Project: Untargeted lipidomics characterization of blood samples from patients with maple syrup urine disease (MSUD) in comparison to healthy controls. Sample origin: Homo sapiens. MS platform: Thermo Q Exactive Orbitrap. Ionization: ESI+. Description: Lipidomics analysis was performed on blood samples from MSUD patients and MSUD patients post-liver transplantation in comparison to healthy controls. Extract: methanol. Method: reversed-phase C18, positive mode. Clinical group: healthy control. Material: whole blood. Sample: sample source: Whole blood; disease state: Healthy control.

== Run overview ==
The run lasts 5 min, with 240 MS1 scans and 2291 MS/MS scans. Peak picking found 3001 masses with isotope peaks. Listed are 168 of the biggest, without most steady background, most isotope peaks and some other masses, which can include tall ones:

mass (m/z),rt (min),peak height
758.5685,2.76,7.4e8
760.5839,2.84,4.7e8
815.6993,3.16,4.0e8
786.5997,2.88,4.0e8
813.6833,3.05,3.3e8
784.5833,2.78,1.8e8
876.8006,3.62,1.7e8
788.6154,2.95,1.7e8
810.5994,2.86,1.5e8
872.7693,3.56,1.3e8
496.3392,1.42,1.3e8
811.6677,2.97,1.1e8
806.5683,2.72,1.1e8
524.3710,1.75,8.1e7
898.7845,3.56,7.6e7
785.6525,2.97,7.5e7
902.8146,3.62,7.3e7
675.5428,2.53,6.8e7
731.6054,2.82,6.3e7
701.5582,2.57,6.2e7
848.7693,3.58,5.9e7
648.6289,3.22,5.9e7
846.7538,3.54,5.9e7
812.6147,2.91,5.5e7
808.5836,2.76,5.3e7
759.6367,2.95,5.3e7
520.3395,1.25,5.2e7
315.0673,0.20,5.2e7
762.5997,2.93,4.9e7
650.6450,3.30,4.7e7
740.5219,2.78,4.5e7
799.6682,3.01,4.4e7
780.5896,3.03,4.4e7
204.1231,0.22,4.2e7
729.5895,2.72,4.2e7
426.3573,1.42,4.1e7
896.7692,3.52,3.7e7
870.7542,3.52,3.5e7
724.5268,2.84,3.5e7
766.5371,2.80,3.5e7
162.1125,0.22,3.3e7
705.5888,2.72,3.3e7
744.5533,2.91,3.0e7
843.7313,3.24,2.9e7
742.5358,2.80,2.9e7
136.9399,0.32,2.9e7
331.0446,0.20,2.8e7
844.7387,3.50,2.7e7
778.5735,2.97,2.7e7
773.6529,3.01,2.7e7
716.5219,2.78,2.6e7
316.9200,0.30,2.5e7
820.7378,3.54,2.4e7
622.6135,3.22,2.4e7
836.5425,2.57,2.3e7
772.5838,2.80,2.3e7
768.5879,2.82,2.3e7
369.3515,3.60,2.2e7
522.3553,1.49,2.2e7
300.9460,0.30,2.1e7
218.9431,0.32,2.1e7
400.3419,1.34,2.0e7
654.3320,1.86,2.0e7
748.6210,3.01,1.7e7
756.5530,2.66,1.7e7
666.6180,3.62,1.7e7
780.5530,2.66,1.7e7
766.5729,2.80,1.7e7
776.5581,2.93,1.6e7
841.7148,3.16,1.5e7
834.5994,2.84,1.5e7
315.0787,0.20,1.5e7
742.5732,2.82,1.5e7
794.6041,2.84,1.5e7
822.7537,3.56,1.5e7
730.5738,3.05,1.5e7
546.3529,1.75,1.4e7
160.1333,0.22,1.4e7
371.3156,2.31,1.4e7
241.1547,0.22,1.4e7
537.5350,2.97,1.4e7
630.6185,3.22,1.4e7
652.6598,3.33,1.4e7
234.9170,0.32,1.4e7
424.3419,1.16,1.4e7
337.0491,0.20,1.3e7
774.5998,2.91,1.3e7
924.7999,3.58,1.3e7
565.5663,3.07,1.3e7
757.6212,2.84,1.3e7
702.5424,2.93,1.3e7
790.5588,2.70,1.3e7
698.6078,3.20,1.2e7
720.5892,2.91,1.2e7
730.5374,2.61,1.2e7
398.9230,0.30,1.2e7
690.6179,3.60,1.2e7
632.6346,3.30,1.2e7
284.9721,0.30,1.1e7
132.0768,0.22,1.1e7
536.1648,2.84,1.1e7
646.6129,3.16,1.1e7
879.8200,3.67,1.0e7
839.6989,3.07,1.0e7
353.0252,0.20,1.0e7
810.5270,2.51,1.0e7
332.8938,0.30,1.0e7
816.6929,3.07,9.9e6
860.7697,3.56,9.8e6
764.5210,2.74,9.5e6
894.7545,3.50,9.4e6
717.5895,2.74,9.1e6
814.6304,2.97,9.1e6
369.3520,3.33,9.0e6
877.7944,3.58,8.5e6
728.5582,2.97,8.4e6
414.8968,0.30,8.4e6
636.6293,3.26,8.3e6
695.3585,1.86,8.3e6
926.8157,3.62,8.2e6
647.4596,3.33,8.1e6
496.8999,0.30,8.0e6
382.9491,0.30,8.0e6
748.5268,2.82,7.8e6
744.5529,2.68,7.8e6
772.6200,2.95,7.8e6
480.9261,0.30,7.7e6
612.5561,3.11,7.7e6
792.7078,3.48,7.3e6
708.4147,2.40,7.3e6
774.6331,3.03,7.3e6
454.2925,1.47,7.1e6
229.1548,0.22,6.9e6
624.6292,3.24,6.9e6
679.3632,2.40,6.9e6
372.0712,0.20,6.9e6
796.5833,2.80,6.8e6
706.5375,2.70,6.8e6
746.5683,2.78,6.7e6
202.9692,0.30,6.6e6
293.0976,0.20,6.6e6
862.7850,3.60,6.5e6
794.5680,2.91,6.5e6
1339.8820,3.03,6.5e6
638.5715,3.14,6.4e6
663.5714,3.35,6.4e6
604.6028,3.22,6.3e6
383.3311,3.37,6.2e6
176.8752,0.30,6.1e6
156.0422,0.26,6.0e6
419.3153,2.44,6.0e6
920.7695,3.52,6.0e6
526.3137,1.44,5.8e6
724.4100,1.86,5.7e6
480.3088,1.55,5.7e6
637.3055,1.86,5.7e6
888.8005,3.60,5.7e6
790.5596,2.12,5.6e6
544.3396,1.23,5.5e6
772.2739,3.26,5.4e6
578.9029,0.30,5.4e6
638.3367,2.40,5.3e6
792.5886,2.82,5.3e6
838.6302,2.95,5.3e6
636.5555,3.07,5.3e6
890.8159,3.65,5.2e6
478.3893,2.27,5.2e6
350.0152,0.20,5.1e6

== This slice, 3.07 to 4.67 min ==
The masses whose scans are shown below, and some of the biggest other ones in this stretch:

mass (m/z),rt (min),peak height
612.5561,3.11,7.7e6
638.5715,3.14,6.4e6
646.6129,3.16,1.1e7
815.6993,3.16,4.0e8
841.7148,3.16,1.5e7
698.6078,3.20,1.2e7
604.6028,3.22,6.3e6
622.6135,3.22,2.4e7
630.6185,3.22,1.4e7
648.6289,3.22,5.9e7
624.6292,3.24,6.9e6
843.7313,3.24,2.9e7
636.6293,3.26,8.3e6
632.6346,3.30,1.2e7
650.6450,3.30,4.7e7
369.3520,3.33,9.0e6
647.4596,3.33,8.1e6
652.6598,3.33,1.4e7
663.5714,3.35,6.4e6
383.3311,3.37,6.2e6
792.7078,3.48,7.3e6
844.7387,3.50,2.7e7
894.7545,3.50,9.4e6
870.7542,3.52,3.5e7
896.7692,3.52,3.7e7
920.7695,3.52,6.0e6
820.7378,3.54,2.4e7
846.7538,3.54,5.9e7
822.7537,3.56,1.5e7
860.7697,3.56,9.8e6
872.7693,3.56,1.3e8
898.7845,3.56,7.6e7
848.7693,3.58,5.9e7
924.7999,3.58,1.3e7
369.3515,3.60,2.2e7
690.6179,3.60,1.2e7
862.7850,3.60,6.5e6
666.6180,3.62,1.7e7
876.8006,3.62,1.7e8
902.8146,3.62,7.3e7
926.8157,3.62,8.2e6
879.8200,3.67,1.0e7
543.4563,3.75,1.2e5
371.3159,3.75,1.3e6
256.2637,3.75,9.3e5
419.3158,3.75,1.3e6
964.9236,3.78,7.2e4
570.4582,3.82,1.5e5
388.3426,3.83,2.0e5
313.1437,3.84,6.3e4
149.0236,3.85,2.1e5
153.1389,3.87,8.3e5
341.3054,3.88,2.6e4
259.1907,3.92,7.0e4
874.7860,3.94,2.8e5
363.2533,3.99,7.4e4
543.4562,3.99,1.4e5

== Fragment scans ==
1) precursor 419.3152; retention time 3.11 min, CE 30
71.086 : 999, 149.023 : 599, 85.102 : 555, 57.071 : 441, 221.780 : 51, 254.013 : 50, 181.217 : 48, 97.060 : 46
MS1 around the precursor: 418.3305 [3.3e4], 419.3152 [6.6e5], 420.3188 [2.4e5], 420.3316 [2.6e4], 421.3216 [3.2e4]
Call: Formula: undetermined. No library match.

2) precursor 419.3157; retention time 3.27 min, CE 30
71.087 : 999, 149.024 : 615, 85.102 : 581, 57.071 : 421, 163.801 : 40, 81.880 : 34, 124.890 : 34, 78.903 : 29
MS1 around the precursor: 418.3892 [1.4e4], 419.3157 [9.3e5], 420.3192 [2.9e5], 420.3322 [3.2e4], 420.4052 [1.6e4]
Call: Formula candidates: C26H43O4+ 0.81. If right, neutral C26H42O4, [M+H]+. Assuming C26H43O4+: peaks explained: 149.024 C8H5O3+, 85.102 C6H13+, 71.087 C5H11+, 57.071 C4H9+. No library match.

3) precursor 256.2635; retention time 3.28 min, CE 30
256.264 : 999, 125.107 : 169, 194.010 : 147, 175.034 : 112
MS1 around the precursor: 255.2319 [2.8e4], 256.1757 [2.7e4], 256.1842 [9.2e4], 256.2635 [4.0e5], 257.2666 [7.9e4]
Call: Best ion formula, uncertain: C16H34NO+.

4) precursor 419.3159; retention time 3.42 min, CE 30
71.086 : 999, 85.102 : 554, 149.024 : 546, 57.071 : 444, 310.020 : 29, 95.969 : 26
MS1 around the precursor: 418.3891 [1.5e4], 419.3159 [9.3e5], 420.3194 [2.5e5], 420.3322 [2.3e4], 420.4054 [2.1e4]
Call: Formula candidates: C26H43O4+ 0.86. If right, neutral C26H42O4, [M+H]+. Assuming C26H43O4+: assigned product ions: 149.024 C8H5O3+, 85.102 C6H13+, 71.086 C5H11+, 57.071 C4H9+. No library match.

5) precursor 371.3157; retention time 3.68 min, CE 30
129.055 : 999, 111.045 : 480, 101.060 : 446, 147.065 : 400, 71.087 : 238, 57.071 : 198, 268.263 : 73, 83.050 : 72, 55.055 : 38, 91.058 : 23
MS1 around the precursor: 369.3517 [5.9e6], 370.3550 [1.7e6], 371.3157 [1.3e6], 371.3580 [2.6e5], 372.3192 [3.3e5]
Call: Level 2: Di(2-ethylhexyl) adipate | C22H42O4 | [M+H]+ | CCCCC(CC)COC(=O)CCCCC(=O)OCC(CC)CCCC. Compound class: Fatty Acyls.
Peaks:
- 147.065: C6H11O4+
- 129.055: C6H9O3+
- 111.045: C6H7O2+
- 101.060: C5H9O2+
- 83.050: C5H7O+
- 71.087: C5H11+
- 57.071: C4H9+ (piece *CCCC)
- 55.055: C4H7+

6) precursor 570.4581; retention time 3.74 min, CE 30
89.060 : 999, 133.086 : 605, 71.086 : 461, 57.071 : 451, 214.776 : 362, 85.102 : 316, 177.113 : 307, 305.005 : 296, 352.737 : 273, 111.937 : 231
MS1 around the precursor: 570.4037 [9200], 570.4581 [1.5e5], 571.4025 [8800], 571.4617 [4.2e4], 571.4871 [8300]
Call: C29H64NO9+; most likely C29H60O9 as [M+NH4]+. No structure assigned. Likely class: Organooxygen compounds.
Peaks:
- 177.113: C8H17O4+
- 133.086: C6H13O3+
- 89.060: C4H9O2+
- 85.102: C6H13+
- 71.086: C5H11+
- 57.071: C4H9+
Candidates for C29H60O9 [M+NH4]+, with the chance of each:
- CCCCCCCCCCCCCOCCOCCOCCOCCOCCOCCOCCOCCO: 0.52
- CC(C)CCCCCCCCCCOCCOCCOCCOCCOCCOCCOCCOCCO: 0.05
- CCCCCCCCCCCC(C)OCCOCCOCCOCCOCCOCCOCCOCCO: 0.04
- not listed: 0.39

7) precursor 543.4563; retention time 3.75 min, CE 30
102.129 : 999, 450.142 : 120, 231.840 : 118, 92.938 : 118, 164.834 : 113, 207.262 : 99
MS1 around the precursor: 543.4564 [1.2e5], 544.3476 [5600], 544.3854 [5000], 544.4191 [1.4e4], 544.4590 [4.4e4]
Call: The ion is C27H63N2O8+. This ion alone may not settle the call.
Peaks:
- 102.129: C6H16N+

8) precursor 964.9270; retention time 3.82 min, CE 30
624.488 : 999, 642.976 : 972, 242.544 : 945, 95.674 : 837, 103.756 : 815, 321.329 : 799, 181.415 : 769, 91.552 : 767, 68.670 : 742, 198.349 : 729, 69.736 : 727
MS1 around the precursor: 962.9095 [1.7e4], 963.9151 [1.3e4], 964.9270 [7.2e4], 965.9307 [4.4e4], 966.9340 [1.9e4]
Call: Best ion formula, uncertain: C61H122NO6+. Much of the strong signal is not assigned to this ion.

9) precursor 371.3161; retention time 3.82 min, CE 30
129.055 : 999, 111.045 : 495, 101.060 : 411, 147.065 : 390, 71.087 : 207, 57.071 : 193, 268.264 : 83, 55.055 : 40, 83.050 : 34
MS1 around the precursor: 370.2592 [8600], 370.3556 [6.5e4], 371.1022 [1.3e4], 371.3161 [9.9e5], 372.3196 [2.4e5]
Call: [M+H]+, C22H42O4, CCCCC(CC)COC(=O)CCCCC(=O)OCC(CC)CCCC, Di(2-ethylhexyl) adipate [level 2]. (Lipids and lipid-like molecules > Fatty Acyls).
Peaks:
- 147.065: C6H11O4+
- 129.055: C6H9O3+
- 111.045: C6H7O2+
- 101.060: C5H9O2+
- 83.050: C5H7O+
- 71.087: C5H11+
- 57.071: C4H9+ (piece *CCCC)
- 55.055: C4H7+

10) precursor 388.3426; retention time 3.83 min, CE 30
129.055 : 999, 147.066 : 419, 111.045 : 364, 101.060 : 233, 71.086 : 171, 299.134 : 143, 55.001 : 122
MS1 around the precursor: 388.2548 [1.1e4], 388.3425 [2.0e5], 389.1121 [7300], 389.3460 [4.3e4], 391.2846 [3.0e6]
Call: The ion is C22H46NO4+. Likely class: Fatty Acyls.
Peaks:
- 147.066: C6H11O4+
- 129.055: C6H9O3+
- 111.045: C6H7O2+
- 101.060: C5H9O2+
- 71.086: C5H11+

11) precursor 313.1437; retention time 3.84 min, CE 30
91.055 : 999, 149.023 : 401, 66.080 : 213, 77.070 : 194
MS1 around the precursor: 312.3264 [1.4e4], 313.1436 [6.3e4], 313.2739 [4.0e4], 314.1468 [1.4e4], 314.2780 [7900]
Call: [M+H]+ of C19H20O4: Benzyl butyl phthalate, CCCCOC(=O)c1ccccc1C(=O)OCc1ccccc1, or an isomer much like it. Likely class: Benzene and substituted derivatives.
Peaks:
- 91.055: C7H7+

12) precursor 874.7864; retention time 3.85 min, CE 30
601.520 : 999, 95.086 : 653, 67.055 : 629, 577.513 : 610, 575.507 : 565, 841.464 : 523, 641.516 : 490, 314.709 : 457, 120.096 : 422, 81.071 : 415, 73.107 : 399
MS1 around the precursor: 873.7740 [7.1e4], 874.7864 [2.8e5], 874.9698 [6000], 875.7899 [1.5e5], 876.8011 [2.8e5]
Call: C55H104NO6+; most likely C55H100O6 as [M+NH4]+. No structure assigned. Likely class: Glycerolipids.
Peaks:
- 601.520: C39H69O4+
- 575.507: C37H67O4+
- 95.086: C7H11+
- 81.071: C6H9+
- 67.055: C5H7+

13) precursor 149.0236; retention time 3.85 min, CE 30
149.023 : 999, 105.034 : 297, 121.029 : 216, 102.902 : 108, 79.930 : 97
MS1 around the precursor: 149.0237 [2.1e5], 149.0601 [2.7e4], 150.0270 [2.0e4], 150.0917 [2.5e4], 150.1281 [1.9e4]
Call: The ion is C8H5O3+. May be an in-source fragment.
Peaks:
- 149.023: C8H5O3+ precursor
- 121.029: C7H5O2+
- 105.034: C7H5O+

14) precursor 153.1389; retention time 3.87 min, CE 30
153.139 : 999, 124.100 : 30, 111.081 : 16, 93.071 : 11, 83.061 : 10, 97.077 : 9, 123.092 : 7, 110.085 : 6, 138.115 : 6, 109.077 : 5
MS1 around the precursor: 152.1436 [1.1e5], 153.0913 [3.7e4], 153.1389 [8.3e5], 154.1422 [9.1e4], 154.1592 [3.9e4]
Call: The ion is C9H17N2+.
Peaks:
- 153.139: C9H17N2+ precursor
- 123.092: C7H11N2+
- 109.077: C6H9N2+
- 97.077: C5H9N2+
- 93.071: C7H9+
- 83.061: C4H7N2+

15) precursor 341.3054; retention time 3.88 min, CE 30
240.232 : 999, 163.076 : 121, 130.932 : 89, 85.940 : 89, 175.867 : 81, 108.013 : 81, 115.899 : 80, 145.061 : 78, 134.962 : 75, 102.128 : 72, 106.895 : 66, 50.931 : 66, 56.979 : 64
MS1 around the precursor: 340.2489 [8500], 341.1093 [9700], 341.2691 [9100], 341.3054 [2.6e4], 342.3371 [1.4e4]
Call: Best ion formula, uncertain: C21H41O3+. May be an in-source fragment. Much of the strong signal is not assigned to this ion. The spectrum may be mixed.

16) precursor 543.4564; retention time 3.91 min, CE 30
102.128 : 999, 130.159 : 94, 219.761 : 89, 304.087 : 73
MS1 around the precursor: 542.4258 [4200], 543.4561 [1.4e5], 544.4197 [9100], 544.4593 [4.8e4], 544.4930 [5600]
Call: The ion is C27H63N2O8+. This ion alone may not settle the call.
Peaks:
- 130.159: C8H20N+
- 102.128: C6H16N+

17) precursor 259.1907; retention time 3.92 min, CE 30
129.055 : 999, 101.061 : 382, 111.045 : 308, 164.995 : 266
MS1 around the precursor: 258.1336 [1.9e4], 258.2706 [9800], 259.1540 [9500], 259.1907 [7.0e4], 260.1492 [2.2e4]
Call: C14H27O4+; most likely C14H26O4 as [M+H]+. No structure assigned. Likely class: Fatty Acyls.
Peaks:
- 129.055: C6H9O3+
- 111.045: C6H7O2+
- 101.061: C5H9O2+

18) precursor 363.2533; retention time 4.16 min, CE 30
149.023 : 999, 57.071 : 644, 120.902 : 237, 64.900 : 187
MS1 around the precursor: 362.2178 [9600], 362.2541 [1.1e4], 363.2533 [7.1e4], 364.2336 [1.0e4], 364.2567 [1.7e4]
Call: [M+H]+ of C22H34O4; a weak lead is Diheptyl phthalate, CCCCCCCOC(=O)c1ccccc1C(=O)OCCCCCCC or something close to it. Likely class: Benzene and substituted derivatives.
Peaks:
- 149.023: C8H5O3+
- 57.071: C4H9+
Candidates for C22H34O4 [M+H]+, with the chance of each:
- Diheptyl phthalate, CCCCCCCOC(=O)c1ccccc1C(=O)OCCCCCCC: 0.34
- Diisoheptyl phthalate, CC(C)CCCCOC(=O)c1ccccc1C(=O)OCCCCC(C)C: 0.16
- 2-(12-methyltridecoxycarbonyl)benzoic acid, CC(C)CCCCCCCCCCCOC(=O)c1ccccc1C(=O)O: 0.05
- Butyl decyl phthalate, CCCCCCCCCCOC(=O)c1ccccc1C(=O)OCCCC: 0.04
- 2-tetradecoxycarbonylbenzoic acid, CCCCCCCCCCCCCCOC(=O)c1ccccc1C(=O)O: 0.03
- not listed: 0.38

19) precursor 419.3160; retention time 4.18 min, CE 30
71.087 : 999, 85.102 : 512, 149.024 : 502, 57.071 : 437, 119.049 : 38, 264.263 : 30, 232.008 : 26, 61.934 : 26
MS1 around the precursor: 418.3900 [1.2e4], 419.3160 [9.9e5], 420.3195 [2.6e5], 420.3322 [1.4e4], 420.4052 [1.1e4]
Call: Formula candidates: C26H43O4+ 0.88. Assuming C26H43O4+: peaks explained: 149.024 C8H5O3+, 85.102 C6H13+, 71.087 C5H11+, 57.071 C4H9+. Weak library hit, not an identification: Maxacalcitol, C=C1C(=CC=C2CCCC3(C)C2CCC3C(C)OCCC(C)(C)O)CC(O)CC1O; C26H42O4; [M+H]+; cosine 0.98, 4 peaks.

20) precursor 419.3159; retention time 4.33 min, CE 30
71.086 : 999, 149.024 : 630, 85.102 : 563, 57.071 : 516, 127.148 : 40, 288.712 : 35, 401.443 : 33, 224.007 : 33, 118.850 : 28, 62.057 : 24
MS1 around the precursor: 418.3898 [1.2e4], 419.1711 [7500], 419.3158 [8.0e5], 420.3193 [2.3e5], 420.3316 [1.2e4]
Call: Formula candidates: C26H43O4+ 0.85. If right, neutral C26H42O4, [M+H]+. Assuming C26H43O4+: assigned product ions: 149.024 C8H5O3+, 127.148 C9H19+, 85.102 C6H13+, 71.086 C5H11+, 57.071 C4H9+. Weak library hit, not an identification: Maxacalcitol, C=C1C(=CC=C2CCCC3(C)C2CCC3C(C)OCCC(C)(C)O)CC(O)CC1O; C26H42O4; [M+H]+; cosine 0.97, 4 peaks.

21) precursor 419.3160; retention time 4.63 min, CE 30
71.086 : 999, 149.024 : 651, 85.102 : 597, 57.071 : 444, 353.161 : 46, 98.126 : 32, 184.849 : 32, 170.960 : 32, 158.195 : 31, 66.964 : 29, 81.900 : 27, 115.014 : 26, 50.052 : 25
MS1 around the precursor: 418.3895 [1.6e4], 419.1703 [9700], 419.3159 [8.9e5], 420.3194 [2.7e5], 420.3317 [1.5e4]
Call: Formula candidates: C26H43O4+ 0.89. If right, neutral C26H42O4, [M+H]+. Assuming C26H43O4+: fragments: 149.024 C8H5O3+, 85.102 C6H13+, 71.086 C5H11+, 57.071 C4H9+. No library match.

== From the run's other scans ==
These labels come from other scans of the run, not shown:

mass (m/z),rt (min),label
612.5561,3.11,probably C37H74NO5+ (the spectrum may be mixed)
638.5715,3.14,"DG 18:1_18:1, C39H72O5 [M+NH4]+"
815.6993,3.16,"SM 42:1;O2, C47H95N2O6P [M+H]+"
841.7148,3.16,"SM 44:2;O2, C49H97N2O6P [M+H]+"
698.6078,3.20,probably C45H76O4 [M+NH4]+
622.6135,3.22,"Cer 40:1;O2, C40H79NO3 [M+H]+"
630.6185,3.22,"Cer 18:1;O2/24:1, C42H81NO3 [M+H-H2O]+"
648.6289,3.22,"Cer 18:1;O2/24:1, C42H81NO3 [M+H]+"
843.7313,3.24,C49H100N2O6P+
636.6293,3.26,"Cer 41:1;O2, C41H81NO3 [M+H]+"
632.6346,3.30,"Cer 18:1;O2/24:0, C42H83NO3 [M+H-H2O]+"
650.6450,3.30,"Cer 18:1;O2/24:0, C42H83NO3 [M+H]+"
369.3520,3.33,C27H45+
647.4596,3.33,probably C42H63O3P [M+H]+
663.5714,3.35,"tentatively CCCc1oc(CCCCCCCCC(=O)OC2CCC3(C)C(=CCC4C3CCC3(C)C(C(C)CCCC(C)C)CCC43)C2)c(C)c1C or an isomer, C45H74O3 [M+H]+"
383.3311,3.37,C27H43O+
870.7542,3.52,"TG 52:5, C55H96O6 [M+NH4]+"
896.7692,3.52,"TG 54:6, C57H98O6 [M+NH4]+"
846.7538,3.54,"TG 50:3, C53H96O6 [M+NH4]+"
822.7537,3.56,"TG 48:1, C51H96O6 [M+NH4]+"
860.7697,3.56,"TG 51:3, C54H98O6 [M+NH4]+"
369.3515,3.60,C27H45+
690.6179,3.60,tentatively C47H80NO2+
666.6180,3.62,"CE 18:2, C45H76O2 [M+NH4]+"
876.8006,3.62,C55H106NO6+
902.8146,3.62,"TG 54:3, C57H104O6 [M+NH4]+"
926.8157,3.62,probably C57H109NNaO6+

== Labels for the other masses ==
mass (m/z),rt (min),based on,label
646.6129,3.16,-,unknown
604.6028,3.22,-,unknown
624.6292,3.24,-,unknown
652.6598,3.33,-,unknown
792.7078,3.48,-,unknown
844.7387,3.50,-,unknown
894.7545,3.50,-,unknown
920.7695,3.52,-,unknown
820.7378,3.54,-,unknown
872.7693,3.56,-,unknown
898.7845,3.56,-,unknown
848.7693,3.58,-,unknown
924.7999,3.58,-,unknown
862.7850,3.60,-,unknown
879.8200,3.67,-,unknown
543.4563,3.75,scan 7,probably C27H63N2O8+
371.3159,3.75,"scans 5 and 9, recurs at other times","putatively Di(2-ethylhexyl) adipate, C22H42O4 [M+H]+, usually a lab contaminant (perhaps background, or a peak's tail)"
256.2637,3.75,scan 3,tentatively C16H34NO+
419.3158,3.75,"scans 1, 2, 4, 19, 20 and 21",unknown
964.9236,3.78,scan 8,tentatively C61H122NO6+ (the spectrum may be mixed)
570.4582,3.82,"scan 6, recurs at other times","probably C29H60O9 [M+NH4]+ (perhaps background, or a peak's tail)"
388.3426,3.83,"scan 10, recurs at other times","C22H46NO4+ (perhaps background, or a peak's tail)"
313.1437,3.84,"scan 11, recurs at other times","Benzyl butyl phthalate or an isomer, C19H20O4 [M+H]+, usually a lab contaminant (perhaps background, or a peak's tail)"
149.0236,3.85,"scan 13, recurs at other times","C8H5O3+ (perhaps background, or a peak's tail)"
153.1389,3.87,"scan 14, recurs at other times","C9H17N2+ (perhaps background, or a peak's tail)"
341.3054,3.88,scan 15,tentatively C21H41O3+ (the spectrum may be mixed)
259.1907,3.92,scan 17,probably C14H26O4 [M+H]+
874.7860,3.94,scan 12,probably C55H100O6 [M+NH4]+
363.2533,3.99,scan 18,"tentatively Diheptyl phthalate or an isomer, C22H34O4 [M+H]+, usually a lab contaminant"
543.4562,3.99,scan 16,probably C27H63N2O8+